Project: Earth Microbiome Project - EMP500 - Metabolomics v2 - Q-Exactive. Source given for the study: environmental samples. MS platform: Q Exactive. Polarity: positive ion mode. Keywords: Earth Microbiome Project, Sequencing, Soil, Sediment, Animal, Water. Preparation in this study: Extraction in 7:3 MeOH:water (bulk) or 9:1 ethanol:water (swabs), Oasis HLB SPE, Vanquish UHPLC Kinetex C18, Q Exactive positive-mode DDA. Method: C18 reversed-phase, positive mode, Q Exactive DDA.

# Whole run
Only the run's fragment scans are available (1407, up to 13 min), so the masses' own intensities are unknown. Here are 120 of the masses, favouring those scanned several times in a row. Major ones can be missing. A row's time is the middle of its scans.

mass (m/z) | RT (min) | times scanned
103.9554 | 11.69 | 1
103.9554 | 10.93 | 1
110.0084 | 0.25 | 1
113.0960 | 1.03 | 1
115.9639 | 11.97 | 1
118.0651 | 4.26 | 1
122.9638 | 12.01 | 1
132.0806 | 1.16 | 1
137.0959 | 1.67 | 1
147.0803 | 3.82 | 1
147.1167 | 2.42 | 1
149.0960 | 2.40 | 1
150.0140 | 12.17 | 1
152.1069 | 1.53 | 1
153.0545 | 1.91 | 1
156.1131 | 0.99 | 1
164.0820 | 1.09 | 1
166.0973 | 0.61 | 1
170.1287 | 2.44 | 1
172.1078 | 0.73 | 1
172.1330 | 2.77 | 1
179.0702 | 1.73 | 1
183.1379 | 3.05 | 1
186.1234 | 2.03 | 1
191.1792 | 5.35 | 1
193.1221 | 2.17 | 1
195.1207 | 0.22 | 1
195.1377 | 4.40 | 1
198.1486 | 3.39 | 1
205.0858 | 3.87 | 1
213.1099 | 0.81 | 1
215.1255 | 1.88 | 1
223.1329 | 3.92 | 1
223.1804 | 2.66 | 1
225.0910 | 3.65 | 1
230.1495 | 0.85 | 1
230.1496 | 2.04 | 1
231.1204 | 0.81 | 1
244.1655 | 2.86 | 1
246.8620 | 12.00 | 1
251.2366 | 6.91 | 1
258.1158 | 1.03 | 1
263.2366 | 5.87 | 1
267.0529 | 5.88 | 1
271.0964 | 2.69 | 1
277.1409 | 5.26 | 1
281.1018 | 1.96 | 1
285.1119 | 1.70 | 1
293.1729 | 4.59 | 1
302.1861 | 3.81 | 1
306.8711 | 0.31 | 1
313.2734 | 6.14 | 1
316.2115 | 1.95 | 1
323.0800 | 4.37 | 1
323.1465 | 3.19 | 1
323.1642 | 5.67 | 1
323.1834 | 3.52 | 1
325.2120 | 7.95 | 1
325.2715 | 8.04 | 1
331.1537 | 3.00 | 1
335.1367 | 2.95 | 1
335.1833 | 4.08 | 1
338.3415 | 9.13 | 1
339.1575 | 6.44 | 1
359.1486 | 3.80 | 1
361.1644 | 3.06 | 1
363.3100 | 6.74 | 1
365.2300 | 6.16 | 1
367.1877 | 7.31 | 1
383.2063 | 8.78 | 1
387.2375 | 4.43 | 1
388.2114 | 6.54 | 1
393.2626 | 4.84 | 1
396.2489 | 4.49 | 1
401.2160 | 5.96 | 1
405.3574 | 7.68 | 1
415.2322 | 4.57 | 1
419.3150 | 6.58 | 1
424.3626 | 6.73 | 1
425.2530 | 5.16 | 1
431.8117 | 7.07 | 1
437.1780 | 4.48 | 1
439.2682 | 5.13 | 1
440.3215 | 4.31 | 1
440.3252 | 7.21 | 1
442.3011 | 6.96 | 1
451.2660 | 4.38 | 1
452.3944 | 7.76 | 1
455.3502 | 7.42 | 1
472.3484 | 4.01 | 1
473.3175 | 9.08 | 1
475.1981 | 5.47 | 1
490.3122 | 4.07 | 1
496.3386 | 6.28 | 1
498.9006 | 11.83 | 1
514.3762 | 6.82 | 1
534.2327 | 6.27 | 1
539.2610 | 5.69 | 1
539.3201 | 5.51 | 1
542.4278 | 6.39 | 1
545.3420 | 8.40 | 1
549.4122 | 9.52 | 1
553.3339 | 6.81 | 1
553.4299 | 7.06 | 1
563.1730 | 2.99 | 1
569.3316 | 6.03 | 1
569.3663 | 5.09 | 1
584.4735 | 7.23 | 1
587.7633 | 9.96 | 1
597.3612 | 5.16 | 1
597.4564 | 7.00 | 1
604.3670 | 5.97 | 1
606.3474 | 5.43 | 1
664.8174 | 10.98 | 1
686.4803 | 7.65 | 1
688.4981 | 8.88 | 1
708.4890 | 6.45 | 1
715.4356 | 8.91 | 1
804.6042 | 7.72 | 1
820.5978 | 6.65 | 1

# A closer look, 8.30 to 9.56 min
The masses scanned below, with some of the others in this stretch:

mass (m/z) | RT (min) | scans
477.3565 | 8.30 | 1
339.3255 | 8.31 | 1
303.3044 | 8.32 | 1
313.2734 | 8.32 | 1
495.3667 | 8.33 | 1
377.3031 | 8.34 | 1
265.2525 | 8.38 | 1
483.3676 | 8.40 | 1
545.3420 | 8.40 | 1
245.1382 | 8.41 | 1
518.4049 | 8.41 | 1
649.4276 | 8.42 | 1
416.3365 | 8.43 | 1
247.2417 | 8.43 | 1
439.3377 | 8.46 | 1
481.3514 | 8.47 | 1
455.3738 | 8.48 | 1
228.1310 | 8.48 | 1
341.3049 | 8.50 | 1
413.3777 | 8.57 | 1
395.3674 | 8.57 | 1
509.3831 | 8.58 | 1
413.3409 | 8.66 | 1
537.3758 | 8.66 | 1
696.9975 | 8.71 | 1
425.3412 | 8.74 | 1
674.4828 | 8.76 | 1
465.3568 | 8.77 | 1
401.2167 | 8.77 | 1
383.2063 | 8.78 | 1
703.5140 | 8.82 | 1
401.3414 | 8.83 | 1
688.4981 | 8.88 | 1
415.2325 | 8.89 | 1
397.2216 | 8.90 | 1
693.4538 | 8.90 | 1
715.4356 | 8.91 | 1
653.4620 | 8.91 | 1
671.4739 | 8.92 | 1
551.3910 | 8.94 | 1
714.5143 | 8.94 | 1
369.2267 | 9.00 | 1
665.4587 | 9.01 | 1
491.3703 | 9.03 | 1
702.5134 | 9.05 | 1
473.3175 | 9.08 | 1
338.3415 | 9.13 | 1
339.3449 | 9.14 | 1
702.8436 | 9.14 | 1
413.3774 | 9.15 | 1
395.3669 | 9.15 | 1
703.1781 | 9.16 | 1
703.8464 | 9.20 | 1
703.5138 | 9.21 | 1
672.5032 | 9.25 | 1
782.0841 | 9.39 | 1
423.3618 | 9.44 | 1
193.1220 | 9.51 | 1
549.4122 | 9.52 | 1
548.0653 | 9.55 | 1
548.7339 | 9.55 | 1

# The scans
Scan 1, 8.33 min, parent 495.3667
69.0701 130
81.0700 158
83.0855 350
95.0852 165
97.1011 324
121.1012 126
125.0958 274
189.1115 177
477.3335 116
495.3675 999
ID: Ranked ion formulas (unconfirmed): C29H51O6+ 0.71. The first would be C29H50O6 as [M+H]+. Under C29H51O6+: assigned product ions: 189.1115 C9H17O4+, 125.0958 C8H13O+, 121.1012 C9H13+, 97.1011 C7H13+, 95.0852 C7H11+, 83.0855 C6H11+, 81.0700 C6H9+, 69.0701 C5H9+. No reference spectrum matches.

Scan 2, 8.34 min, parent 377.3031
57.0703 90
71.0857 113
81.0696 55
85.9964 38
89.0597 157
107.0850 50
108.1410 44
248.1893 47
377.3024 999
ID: Small ions: 107.0850 C8H11+, 89.0597 C4H9O2+, 81.0696 C6H9+, 71.0857 C5H11+, 57.0703 C4H9+. Formula: undetermined. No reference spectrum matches.

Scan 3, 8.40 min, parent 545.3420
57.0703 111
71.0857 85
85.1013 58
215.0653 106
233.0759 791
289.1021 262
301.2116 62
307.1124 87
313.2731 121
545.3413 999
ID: Small ions: 85.1013 C6H13+, 71.0857 C5H11+, 57.0703 C4H9+. Ranked ion formulas (unconfirmed): C29H54O5PS+ 0.09. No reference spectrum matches.

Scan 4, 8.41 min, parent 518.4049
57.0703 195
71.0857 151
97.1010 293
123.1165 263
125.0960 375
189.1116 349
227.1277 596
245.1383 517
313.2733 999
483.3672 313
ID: Best ion formula, uncertain: C28H56NO7+.
Fragment ions:
57.0703 C4H9+
71.0857 C5H11+
97.1010 C7H13+
123.1165 C9H15+
125.0960 C8H13O+
189.1116 C9H17O4+
227.1277 C12H19O4+
245.1383 C12H21O5+
313.2733 C19H37O3+
483.3672 C28H51O6+

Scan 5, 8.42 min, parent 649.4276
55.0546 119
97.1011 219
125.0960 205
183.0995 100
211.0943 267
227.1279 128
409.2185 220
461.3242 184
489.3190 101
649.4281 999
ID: Small ions: 125.0960 C8H13O+, 97.1011 C7H13+, 55.0546 C4H7+. Ranked ion formulas (unconfirmed): C35H62NaO9+ 0.34. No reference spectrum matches.

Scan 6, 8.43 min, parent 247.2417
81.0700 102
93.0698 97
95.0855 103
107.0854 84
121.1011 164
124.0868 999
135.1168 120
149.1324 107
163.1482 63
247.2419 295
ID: The ion is C18H31+. Much of the strong signal is not assigned to this ion.

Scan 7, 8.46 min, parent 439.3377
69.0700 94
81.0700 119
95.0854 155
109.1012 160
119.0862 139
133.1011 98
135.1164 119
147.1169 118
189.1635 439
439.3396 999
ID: Small ions: 147.1169 C11H15+, 135.1164 C10H15+, 133.1011 C10H13+, 109.1012 C8H13+, 95.0854 C7H11+, 81.0700 C6H9+, 69.0700 C5H9+. Formula: undetermined. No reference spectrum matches.

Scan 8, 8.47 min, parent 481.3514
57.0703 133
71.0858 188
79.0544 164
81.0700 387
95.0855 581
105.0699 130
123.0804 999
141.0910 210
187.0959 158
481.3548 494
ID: Best ion formula, uncertain: C28H49O6+.
Fragment ions:
57.0703 C4H9+
71.0858 C5H11+
79.0544 C6H7+
81.0700 C6H9+
95.0855 C7H11+
105.0699 C8H9+
123.0804 C8H11O+
141.0910 C8H13O2+
187.0959 C9H15O4+
481.3548 precursor

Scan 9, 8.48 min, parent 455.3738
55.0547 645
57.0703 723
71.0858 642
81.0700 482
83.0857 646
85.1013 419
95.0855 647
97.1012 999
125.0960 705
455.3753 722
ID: Best ion formula, uncertain: C27H51O5+. Class: Glycerolipids.
Fragment ions:
55.0547 C4H7+
57.0703 C4H9+
71.0858 C5H11+
81.0700 C6H9+
83.0857 C6H11+
85.1013 C6H13+
95.0855 C7H11+
97.1012 C7H13+
125.0960 C8H13O+
455.3753 precursor

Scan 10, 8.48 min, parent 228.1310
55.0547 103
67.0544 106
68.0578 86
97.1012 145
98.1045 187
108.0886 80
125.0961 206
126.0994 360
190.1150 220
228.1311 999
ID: The ion is C12H19O4+. The selected precursor is its M+1 isotope peak.

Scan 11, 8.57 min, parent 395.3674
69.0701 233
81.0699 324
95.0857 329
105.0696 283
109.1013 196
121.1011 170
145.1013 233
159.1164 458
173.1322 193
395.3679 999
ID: Likely formula C29H50O2 ([M+H-2H2O]+, ion C29H47+). Class: Steroids and steroid derivatives.
Fragment ions:
69.0701 C5H9+
81.0699 C6H9+
95.0857 C7H11+
105.0696 C8H9+
109.1013 C8H13+
121.1011 C9H13+
145.1013 C11H13+
159.1164 C12H15+
173.1322 C13H17+
395.3679 precursor

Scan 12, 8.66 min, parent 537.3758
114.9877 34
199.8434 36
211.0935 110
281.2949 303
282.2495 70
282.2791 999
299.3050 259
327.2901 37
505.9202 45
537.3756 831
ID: Formula: undetermined. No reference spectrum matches.

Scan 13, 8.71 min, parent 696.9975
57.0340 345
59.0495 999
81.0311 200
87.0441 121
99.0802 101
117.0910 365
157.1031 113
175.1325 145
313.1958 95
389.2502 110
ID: Small ions: 117.0910 C6H13O2+, 99.0802 C6H11O+, 87.0441 C4H7O2+, 59.0495 C3H7O+, 57.0340 C3H5O+. Formula: undetermined. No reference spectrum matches.

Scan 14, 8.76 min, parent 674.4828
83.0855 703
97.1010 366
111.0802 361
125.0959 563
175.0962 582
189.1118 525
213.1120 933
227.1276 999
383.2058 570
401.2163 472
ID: Best ion formula, uncertain: C36H68NO10+.
Fragment ions:
83.0855 C6H11+
97.1010 C7H13+
111.0802 C7H11O+
125.0959 C8H13O+
175.0962 C8H15O4+
189.1118 C9H17O4+
213.1120 C11H17O4+
227.1276 C12H19O4+
401.2163 C20H33O8+

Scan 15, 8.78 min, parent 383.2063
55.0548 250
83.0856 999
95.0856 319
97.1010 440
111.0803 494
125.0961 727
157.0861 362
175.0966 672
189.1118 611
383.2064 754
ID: Best ion formula, uncertain: C20H31O7+.
Fragment ions:
55.0548 C4H7+
83.0856 C6H11+
95.0856 C7H11+
97.1010 C7H13+
111.0803 C7H11O+
125.0961 C8H13O+
157.0861 C8H13O3+
175.0966 C8H15O4+
189.1118 C9H17O4+
383.2064 precursor

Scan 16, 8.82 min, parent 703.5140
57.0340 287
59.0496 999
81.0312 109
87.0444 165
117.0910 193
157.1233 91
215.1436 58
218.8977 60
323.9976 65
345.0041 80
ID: Small ions: 117.0910 C6H13O2+, 87.0444 C4H7O2+, 59.0496 C3H7O+. Formula: undetermined. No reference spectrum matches.

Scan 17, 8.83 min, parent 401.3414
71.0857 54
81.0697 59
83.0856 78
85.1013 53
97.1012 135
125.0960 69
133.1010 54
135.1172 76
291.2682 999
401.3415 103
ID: Likely formula C27H44O2 ([M+H]+, ion C27H45O2+). Class: Steroids and steroid derivatives.
Fragment ions:
71.0857 C5H11+
81.0697 C6H9+
83.0856 C6H11+
85.1013 C6H13+
97.1012 C7H13+
125.0960 C8H13O+
133.1010 C10H13+
135.1172 C10H15+
291.2682 C20H35O+
401.3415 precursor

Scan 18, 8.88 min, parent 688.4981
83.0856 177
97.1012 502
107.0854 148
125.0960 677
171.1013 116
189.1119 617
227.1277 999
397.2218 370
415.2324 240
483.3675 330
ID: Best ion formula, uncertain: C37H70NO10+.
Fragment ions:
83.0856 C6H11+
97.1012 C7H13+
107.0854 C8H11+
125.0960 C8H13O+
171.1013 C9H15O3+
189.1119 C9H17O4+
227.1277 C12H19O4+
415.2324 C21H35O8+
483.3675 C28H51O6+

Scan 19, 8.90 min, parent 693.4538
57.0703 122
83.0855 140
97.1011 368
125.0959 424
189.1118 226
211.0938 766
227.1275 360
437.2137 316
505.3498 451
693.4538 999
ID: Best ion formula, uncertain: C37H66NaO10+.
Fragment ions:
57.0703 C4H9+
83.0855 C6H11+
97.1011 C7H13+
125.0959 C8H13O+
189.1118 C9H17O4+
211.0938 C9H16NaO4+
227.1275 C12H19O4+
437.2137 C21H34NaO8+
505.3498 C28H50NaO6+
693.4538 precursor

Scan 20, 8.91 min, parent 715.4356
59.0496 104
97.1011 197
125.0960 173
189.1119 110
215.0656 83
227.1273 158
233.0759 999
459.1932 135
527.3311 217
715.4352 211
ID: Small ions: 125.0960 C8H13O+, 97.1011 C7H13+, 59.0496 C3H7O+. Formula: undetermined. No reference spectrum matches.

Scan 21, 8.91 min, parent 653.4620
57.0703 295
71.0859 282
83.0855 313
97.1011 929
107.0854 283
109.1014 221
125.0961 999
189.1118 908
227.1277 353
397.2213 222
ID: Best ion formula, uncertain: C37H65O9+.
Fragment ions:
57.0703 C4H9+
71.0859 C5H11+
83.0855 C6H11+
97.1011 C7H13+
107.0854 C8H11+
109.1014 C8H13+
125.0961 C8H13O+
189.1118 C9H17O4+
227.1277 C12H19O4+
397.2213 C21H33O7+

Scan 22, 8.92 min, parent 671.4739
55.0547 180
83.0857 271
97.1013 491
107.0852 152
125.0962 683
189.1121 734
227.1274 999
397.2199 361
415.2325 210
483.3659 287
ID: Best ion formula, uncertain: C37H67O10+.
Fragment ions:
55.0547 C4H7+
83.0857 C6H11+
97.1013 C7H13+
107.0852 C8H11+
125.0962 C8H13O+
189.1121 C9H17O4+
227.1274 C12H19O4+
415.2325 C21H35O8+

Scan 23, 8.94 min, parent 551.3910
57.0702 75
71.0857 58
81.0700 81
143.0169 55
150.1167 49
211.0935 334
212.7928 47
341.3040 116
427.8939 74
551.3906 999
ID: Best ion formula, uncertain: C30H56NaO7+.
Fragment ions:
57.0702 C4H9+
71.0857 C5H11+
81.0700 C6H9+
211.0935 C9H16NaO4+
341.3040 C21H41O3+
551.3906 precursor

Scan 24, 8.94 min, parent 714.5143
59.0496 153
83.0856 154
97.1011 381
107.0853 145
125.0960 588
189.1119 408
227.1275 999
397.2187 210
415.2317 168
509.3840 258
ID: Best ion formula, uncertain: C39H72NO10+.
Fragment ions:
59.0496 C3H7O+
83.0856 C6H11+
97.1011 C7H13+
107.0853 C8H11+
125.0960 C8H13O+
189.1119 C9H17O4+
227.1275 C12H19O4+
415.2317 C21H35O8+
509.3840 C30H53O6+

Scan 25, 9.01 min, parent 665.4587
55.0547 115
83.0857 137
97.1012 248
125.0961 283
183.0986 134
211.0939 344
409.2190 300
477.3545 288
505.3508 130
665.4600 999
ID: Best ion formula, uncertain: C36H66NaO9+.
Fragment ions:
55.0547 C4H7+
83.0857 C6H11+
97.1012 C7H13+
125.0961 C8H13O+
183.0986 C8H16NaO3+
211.0939 C9H16NaO4+
409.2190 C20H34NaO7+
477.3545 C27H50NaO5+
505.3508 C28H50NaO6+
665.4600 precursor

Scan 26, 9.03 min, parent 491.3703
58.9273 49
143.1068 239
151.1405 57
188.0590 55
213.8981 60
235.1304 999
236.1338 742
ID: Likely formula C28H52O5 ([M+Na]+, ion C28H52NaO5+). This scan alone may not settle the call.
Fragment ions:
143.1068 C8H15O2+
235.1304 C12H20NaO3+

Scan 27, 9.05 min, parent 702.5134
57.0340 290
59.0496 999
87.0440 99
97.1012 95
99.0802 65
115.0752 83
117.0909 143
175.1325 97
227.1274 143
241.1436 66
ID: Ranked ion formulas (unconfirmed): C38H72NO10+ 0.56. Under C38H72NO10+: peaks explained: 241.1436 C13H21O4+, 227.1274 C12H19O4+, 175.1325 C9H19O3+, 117.0909 C6H13O2+, 115.0752 C6H11O2+, 99.0802 C6H11O+, 97.1012 C7H13+, 87.0440 C4H7O2+, 59.0496 C3H7O+, 57.0340 C3H5O+. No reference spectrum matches.

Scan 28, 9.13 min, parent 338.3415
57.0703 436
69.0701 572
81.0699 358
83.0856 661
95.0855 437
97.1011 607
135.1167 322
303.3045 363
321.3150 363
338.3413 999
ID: Likely formula C22H43NO ([M+H]+, ion C22H44NO+). Class: Fatty Acyls.
Fragment ions:
57.0703 C4H9+
69.0701 C5H9+
81.0699 C6H9+
83.0856 C6H11+
95.0855 C7H11+
97.1011 C7H13+
135.1167 C10H15+
303.3045 C22H39+
321.3150 C22H41O+
338.3413 precursor

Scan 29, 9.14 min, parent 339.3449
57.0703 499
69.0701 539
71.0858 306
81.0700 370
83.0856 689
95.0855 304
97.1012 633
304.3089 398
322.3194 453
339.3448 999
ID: Tentatively the lipid FA 22:1 amide (C22H43NO, [M+H]+). The selected precursor is its M+1 isotope peak.

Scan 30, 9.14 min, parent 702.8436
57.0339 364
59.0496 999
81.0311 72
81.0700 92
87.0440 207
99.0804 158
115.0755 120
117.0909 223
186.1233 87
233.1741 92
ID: Small ions: 117.0909 C6H13O2+, 115.0755 C6H11O2+, 99.0804 C6H11O+, 87.0440 C4H7O2+, 81.0700 C6H9+, 59.0496 C3H7O+, 57.0339 C3H5O+. Formula: undetermined. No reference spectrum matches.

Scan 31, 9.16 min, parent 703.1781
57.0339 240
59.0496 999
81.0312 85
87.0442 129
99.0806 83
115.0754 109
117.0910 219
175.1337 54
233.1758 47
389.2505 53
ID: Small ions: 117.0910 C6H13O2+, 115.0754 C6H11O2+, 99.0806 C6H11O+, 87.0442 C4H7O2+, 59.0496 C3H7O+, 57.0339 C3H5O+. Ranked ion formulas (unconfirmed): C38H32NaO12+ 0.36; C23H35N4O21+ 0.14. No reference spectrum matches.

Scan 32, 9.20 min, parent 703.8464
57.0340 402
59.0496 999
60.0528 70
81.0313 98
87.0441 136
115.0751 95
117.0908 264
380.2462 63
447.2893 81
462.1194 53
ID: Small ions: 117.0908 C6H13O2+, 115.0751 C6H11O2+, 87.0441 C4H7O2+, 59.0496 C3H7O+, 57.0340 C3H5O+. Formula: undetermined. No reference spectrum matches.

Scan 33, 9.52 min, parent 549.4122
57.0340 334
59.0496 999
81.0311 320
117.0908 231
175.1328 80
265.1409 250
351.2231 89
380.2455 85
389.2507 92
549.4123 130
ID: Small ions: 117.0908 C6H13O2+, 59.0496 C3H7O+. Formula: undetermined. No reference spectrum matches.

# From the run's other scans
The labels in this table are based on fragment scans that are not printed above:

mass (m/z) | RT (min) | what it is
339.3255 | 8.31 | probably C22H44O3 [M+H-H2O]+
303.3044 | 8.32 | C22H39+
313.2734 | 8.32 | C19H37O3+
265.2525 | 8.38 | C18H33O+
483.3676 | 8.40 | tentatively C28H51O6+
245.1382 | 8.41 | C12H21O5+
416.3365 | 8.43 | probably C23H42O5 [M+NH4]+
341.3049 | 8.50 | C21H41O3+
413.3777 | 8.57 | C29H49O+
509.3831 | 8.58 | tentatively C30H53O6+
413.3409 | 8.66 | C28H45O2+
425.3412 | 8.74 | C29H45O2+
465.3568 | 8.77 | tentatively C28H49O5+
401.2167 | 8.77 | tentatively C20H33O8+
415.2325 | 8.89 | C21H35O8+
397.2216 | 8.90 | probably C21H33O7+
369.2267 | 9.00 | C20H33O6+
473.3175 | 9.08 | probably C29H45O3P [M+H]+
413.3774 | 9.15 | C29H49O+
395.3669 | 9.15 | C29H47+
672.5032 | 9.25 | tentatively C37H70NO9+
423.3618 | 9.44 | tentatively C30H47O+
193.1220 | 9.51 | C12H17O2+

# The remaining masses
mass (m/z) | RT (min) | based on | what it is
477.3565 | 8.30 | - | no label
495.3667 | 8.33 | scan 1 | no label
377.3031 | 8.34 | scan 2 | no label
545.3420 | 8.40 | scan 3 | no label
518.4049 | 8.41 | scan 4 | tentatively C28H56NO7+
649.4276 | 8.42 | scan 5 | no label
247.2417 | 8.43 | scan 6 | probably C18H31+ (the spectrum may be mixed)
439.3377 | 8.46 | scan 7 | no label
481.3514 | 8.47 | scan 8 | tentatively C28H49O6+
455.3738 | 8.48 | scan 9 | tentatively C27H51O5+
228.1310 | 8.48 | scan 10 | perhaps an isotope peak of C12H19O4+
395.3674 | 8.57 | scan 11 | probably C29H50O2 [M+H-2H2O]+
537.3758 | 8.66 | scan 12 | no label
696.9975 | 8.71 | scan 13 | no label
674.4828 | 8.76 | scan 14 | tentatively C36H68NO10+
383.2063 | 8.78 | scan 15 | tentatively C20H31O7+
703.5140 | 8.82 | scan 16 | no label
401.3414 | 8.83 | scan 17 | probably C27H44O2 [M+H]+
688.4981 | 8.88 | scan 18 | tentatively C37H70NO10+
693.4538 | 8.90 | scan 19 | tentatively C37H66NaO10+
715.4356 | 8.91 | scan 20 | no label
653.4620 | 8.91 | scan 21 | tentatively C37H65O9+
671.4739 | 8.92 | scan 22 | tentatively C37H67O10+
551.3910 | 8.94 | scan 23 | tentatively C30H56NaO7+
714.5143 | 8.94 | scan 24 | tentatively C39H72NO10+
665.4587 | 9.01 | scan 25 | tentatively C36H66NaO9+
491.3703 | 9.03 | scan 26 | probably C28H52O5 [M+Na]+
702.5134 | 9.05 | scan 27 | no label
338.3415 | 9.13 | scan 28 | probably C22H43NO [M+H]+
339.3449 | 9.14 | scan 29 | perhaps an isotope peak of C22H44NO+
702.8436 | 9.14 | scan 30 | no label
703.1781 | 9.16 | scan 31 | no label
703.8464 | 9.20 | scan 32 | no label
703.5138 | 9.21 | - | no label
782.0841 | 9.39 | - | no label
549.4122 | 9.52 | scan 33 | no label
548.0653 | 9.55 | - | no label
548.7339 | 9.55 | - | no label